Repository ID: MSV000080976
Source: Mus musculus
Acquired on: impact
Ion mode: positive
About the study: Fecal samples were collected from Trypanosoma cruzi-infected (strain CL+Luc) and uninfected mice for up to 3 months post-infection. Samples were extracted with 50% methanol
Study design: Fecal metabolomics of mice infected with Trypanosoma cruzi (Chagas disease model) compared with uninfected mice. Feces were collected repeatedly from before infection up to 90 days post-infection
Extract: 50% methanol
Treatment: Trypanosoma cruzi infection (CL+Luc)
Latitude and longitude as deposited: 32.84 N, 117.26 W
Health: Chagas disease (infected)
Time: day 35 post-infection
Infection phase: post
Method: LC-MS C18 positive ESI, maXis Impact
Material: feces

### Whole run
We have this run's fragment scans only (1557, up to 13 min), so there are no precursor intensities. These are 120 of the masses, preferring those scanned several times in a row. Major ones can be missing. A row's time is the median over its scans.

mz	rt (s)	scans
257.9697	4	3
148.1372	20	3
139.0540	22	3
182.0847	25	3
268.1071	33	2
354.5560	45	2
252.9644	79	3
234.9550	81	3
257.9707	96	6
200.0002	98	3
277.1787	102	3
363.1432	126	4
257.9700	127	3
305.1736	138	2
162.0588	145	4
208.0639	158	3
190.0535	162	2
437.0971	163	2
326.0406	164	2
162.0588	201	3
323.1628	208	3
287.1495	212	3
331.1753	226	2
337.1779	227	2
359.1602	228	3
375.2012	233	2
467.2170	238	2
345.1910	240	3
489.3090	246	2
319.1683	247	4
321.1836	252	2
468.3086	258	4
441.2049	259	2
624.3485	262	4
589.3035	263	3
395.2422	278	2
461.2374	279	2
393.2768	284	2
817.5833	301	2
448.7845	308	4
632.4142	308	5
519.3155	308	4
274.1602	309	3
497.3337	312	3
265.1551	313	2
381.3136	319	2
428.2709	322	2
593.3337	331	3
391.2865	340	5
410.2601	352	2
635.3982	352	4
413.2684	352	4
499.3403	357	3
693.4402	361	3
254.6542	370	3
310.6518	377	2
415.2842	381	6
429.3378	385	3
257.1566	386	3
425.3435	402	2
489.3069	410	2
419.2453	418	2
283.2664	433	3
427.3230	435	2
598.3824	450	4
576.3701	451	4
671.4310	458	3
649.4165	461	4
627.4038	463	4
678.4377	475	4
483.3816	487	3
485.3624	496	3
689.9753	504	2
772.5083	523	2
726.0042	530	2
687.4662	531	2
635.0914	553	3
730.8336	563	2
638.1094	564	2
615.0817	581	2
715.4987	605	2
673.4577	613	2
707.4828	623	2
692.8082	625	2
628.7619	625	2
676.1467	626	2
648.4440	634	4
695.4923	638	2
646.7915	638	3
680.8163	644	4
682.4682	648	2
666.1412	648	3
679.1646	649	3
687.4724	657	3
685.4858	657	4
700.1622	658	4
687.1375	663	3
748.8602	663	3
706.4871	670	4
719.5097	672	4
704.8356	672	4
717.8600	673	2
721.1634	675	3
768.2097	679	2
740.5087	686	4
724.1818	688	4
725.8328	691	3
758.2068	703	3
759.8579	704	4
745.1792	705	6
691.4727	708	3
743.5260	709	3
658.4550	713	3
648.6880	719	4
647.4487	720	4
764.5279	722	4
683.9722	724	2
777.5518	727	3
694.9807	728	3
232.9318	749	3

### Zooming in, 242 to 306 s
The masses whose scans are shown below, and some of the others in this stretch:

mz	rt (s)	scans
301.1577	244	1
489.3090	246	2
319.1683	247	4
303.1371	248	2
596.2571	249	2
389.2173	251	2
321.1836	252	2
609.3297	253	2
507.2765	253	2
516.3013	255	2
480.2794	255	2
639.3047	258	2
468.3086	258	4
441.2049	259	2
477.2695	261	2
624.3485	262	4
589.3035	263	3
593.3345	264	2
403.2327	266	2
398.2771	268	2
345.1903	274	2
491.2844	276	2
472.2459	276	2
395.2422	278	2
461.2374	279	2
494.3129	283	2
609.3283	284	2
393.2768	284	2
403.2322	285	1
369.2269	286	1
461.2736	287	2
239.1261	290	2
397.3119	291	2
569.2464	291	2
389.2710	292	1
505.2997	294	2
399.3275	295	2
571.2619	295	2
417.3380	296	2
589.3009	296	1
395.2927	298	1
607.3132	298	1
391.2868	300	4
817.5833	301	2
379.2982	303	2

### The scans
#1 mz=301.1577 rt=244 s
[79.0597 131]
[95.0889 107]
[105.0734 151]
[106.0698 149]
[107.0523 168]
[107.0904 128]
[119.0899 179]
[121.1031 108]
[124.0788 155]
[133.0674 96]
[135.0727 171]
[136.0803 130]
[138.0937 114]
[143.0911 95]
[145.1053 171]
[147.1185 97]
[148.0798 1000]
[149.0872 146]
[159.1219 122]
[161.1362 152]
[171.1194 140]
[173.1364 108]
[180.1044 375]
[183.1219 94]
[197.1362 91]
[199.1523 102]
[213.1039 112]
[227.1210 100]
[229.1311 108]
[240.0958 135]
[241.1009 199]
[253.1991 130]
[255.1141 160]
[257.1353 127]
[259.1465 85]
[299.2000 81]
Best ion formula, uncertain: C17H21N2O3+. This ion alone may not settle the call. Much of the strong signal is not assigned to this ion.

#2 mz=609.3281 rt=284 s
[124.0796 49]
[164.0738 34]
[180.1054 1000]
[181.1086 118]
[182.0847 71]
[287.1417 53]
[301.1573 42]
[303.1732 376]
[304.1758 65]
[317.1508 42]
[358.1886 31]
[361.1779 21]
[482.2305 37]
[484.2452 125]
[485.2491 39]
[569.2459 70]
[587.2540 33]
C33H45N4O7+; most likely C33H44N4O7 as [M+H]+. No structure assigned.

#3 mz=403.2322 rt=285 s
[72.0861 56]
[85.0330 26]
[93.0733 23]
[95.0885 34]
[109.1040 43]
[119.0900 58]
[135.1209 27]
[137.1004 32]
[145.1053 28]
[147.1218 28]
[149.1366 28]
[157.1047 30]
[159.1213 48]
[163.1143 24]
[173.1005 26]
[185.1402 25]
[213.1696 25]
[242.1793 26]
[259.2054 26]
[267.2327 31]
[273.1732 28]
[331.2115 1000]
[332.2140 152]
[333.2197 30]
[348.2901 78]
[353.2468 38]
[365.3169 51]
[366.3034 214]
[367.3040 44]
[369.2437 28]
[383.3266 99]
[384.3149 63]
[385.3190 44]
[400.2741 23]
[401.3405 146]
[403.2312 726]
Best ion formula, uncertain: C18H36NaO8+. This scan alone may not settle the call. Estimated probability 0.73.
Chance of each structure for C18H36O8 [M+Na]+: CC(O)COC(C)COC(C)COC(C)COC(C)COCCC(=O)O: 20%; CCC(C)COCCOCCOCCOCCOCCOCCC(=O)O: 8%; other: 72%

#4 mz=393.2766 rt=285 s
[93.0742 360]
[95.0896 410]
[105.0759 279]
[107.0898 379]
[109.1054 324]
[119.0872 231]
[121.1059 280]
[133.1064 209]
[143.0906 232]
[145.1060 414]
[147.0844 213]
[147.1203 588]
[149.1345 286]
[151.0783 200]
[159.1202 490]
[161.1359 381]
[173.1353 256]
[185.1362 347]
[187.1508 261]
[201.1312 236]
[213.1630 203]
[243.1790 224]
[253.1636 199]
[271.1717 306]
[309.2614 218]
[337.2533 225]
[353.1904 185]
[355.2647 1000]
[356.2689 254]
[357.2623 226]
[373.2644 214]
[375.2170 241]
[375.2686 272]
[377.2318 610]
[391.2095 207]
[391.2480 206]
Best ion formula, uncertain: C22H37N2O4+. Much of the strong signal is not assigned to this ion.

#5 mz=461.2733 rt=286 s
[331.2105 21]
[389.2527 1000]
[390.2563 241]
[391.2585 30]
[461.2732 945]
C21H42NaO9+; most likely C21H42O9 as [M+Na]+. No structure assigned. Estimated probability 0.78.
Chance of each structure for C21H42O9 [M+Na]+: CC(O)COC(C)COC(C)COC(C)COC(C)COC(C)COCCC(=O)O: 24%; CC(O)COC(C)COC(C)COC(C)COC(C)COC(C)COC(C)C(=O)O (in silico): 11%; other: 65%

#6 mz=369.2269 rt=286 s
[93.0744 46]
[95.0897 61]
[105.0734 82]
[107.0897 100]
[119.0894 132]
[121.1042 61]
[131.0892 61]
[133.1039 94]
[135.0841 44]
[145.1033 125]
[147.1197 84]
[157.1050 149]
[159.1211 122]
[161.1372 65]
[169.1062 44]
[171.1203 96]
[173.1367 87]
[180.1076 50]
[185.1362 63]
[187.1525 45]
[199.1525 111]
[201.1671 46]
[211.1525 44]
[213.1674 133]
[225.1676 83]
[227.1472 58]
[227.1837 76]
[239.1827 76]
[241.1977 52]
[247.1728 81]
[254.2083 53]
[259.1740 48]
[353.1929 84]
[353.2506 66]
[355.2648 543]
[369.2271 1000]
Best ion formula, uncertain: C18H34NaO6+. This ion alone may not settle the call.

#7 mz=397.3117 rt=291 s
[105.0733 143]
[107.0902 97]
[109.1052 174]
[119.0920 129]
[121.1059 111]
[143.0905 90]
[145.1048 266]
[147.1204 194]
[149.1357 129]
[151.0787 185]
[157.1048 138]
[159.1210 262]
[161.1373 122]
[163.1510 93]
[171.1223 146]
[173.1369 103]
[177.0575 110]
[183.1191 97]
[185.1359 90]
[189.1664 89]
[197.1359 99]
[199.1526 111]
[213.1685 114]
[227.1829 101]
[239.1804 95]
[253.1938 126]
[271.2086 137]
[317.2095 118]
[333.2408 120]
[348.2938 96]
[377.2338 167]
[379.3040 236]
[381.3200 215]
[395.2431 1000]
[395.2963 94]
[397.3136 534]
Composition C27H41O2+; not identified further. This scan alone may not settle the call. Much of the strong signal is not assigned to this ion.

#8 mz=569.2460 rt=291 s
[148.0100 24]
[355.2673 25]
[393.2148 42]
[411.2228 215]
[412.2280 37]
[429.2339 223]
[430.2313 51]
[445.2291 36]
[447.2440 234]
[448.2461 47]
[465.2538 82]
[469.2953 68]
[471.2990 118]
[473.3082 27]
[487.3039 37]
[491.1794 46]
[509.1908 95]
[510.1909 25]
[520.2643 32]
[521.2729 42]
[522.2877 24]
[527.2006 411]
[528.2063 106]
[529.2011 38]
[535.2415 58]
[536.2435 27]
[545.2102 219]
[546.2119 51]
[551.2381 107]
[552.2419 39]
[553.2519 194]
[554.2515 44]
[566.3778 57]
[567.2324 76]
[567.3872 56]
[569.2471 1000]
Precursor loses H2O to 551.2381, C3H6 to 527.2006, C6H8O6 to 393.2148. Candidate ion formulas, none certain: C28H43O8P2+ 0.54; C37H33N2O4+ 0.42. The first would be C28H42O8P2 as [M+H]+. If C28H43O8P2+: peaks explained: 551.2381 C28H41O7P2+, 527.2006 C25H37O8P2+, 509.1908 C25H35O7P2+, 491.1794 C25H33O6P2+, 429.2339 C22H39O4P2+.

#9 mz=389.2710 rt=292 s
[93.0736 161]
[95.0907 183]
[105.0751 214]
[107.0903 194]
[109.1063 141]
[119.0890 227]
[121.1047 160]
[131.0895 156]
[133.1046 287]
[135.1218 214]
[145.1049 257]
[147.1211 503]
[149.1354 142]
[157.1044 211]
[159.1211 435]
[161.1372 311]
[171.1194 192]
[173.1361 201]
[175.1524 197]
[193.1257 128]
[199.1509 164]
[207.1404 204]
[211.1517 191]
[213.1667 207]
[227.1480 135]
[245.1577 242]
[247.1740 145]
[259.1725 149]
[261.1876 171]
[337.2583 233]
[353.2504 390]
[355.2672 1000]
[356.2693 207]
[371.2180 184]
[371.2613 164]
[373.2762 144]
Composition C24H37O4+; not identified further. This scan alone may not settle the call. Much of the strong signal is not assigned to this ion.

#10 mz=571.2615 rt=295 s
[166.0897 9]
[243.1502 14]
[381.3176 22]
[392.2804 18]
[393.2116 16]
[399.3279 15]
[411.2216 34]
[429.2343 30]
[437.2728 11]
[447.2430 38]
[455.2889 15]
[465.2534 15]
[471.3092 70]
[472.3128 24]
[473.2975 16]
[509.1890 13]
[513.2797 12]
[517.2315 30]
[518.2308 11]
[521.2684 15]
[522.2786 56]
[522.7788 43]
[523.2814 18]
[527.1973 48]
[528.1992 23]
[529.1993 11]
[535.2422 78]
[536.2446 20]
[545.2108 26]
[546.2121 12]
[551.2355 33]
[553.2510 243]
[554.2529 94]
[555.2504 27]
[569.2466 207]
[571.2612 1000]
Precursor loses H2O to 553.2510, 2 H2O to 535.2422, 3 H2O to 517.2315.

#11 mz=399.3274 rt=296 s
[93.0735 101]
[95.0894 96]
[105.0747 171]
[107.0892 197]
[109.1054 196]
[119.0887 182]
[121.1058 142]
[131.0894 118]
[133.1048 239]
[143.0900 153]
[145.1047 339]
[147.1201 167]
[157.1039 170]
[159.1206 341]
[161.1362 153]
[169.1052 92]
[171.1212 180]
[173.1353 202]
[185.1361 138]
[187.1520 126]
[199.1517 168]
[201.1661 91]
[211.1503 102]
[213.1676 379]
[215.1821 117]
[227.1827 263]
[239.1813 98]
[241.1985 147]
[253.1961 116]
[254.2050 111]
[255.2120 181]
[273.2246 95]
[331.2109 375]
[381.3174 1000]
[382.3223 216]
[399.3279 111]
Composition C27H43O2+; not identified further. This scan alone may not settle the call. Much of the strong signal is not assigned to this ion.

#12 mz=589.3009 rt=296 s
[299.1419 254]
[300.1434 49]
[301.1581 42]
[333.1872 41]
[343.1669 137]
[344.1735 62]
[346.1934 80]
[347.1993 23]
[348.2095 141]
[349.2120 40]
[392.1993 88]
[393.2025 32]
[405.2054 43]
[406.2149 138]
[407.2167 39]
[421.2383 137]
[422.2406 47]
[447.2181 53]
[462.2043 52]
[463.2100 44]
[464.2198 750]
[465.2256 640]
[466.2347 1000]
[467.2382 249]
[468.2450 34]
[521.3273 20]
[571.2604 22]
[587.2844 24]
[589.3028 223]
C33H41N4O6+; most likely C33H40N4O6 as [M+H]+. No structure assigned. Estimated probability 0.86. Class: Tetrapyrroles and derivatives.
Chance of each structure for C33H40N4O6 [M+H]+: CC=C1C(=CC2=NC(=Cc3[nH]c(CC4NC(=O)C(CC)=C4C)c(C)c3CCC(=O)O)C(CCC(=O)O)=C2C)NC(=O)C1C (in silico): 13%; other: 87%
Annotated peaks: 589.3028: C33H41N4O6+ (precursor); 466.2347: C26H32N3O5+; 465.2256: C28H33O6+; 464.2198: C26H30N3O5+; 463.2100: C28H31O6+; 462.2043: C26H28N3O5+; 447.2181: C28H31O5+; 406.2149: C24H28N3O3+; 392.1993: C23H26N3O3+; 348.2095: C22H26N3O+; 346.1934: C22H24N3O+; 343.1669: C19H23N2O4+; 333.1872: C23H25O2+; 299.1419: C17H19N2O3+

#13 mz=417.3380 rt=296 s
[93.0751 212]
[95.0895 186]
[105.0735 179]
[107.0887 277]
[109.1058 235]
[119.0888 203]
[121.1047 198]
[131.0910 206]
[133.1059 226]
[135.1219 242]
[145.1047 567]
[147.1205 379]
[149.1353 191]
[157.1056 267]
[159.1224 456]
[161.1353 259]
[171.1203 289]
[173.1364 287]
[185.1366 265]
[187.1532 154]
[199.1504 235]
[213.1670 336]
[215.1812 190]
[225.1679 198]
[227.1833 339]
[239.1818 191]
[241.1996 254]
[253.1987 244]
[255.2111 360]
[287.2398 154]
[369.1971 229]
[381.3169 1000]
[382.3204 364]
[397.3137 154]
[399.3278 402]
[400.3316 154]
Composition C27H45O3+; not identified further. This scan alone may not settle the call. Much of the strong signal is not assigned to this ion.

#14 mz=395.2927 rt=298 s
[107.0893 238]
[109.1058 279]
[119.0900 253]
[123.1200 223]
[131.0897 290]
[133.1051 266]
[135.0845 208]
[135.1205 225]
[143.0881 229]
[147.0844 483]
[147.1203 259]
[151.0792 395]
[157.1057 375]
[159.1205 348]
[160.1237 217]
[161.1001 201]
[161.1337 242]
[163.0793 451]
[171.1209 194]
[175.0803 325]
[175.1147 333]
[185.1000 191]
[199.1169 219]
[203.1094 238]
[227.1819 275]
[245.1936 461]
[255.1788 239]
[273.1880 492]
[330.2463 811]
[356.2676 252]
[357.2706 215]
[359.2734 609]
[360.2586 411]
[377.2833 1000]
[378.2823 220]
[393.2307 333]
Composition C22H39N2O4+; not identified further. This scan alone may not settle the call. Much of the strong signal is not assigned to this ion.

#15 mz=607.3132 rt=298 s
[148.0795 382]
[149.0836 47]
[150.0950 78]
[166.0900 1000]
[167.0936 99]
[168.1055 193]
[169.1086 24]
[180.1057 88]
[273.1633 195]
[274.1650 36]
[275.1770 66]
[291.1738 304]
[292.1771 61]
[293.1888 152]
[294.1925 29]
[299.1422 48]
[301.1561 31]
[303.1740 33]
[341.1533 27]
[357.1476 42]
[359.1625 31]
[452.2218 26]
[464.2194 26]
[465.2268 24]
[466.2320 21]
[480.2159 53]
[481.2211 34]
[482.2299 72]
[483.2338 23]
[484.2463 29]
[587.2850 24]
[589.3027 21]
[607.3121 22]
C33H43N4O7+; most likely C33H42N4O7 as [M+H]+. No structure assigned. Much of the strong signal is not assigned to this ion.

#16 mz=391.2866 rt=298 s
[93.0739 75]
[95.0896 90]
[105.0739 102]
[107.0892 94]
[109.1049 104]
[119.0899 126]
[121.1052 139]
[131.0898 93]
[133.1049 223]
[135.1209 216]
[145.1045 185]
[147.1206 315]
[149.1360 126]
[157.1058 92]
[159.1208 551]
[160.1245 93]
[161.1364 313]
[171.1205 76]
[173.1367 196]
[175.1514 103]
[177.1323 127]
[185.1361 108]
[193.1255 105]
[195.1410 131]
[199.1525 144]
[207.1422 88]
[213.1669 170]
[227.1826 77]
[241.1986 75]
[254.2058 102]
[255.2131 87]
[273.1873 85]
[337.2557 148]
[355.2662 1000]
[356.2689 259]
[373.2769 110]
Best ion formula, uncertain: C24H39O4+. This scan alone may not settle the call. Much of the strong signal is not assigned to this ion.

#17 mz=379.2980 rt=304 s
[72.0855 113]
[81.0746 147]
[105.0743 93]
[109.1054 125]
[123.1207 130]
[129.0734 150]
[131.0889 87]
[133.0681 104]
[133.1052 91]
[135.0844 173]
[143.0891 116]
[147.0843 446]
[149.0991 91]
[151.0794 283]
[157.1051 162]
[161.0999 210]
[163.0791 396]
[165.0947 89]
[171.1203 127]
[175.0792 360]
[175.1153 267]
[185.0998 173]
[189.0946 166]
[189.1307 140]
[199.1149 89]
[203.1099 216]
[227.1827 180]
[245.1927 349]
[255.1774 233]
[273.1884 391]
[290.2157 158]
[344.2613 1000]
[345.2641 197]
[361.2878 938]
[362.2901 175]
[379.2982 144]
Best ion formula, uncertain: C22H39N2O3+. Much of the strong signal is not assigned to this ion.

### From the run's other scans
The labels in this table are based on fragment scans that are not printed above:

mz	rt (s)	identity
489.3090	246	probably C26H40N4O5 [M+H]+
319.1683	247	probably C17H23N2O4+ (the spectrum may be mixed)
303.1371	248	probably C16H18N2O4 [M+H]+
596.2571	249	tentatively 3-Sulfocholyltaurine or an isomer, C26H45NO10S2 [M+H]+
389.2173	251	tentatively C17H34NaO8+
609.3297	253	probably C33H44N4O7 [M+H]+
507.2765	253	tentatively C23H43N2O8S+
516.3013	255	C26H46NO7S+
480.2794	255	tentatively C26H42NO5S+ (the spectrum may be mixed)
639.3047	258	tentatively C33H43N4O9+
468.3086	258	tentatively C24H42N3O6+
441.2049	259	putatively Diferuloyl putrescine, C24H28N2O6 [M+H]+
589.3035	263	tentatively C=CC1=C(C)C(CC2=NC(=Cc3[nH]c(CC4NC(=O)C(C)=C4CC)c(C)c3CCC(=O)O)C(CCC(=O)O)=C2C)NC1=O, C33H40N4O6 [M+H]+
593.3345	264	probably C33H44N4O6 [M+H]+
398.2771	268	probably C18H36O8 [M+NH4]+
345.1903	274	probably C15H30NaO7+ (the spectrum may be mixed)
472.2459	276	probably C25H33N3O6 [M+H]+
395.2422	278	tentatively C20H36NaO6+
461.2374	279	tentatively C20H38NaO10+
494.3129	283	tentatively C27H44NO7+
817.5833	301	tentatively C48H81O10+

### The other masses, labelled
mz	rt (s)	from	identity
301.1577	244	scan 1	tentatively C17H21N2O3+ (the spectrum may be mixed)
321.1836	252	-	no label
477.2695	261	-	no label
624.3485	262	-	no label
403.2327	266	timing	probably [M+Na]+ of the molecule that gives 398.2771 (C18H36O8)
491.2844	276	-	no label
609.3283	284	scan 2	probably C33H44N4O7 [M+H]+
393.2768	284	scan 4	tentatively C22H37N2O4+ (the spectrum may be mixed)
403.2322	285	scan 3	tentatively C18H36NaO8+
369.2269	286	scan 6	tentatively C18H34NaO6+
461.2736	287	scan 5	probably C21H42O9 [M+Na]+
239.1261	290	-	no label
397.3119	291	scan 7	probably C27H41O2+ (the spectrum may be mixed)
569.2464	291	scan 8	no label
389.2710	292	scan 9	probably C24H37O4+ (the spectrum may be mixed)
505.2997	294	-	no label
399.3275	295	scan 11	probably C27H43O2+ (the spectrum may be mixed)
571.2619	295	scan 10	no label
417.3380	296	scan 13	probably C27H45O3+ (the spectrum may be mixed)
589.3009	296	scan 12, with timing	probably [M+H-H2O]+ of the molecule that gives 607.3132 (C33H42N4O7)
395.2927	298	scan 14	probably C22H39N2O4+ (the spectrum may be mixed)
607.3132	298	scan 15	probably C33H42N4O7 [M+H]+ (the spectrum may be mixed)
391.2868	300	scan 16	tentatively C24H39O4+ (the spectrum may be mixed)
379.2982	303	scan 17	tentatively C22H39N2O3+ (the spectrum may be mixed)

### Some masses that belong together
- At 268 s, 2 masses probably come from one molecule, C18H36O8: 398.2771 [M+NH4]+ and 403.2327 [M+Na]+.
- At 298 s, 2 masses probably come from one molecule, C33H42N4O7: 607.3132 [M+H]+ and 589.3009 [M+H-H2O]+.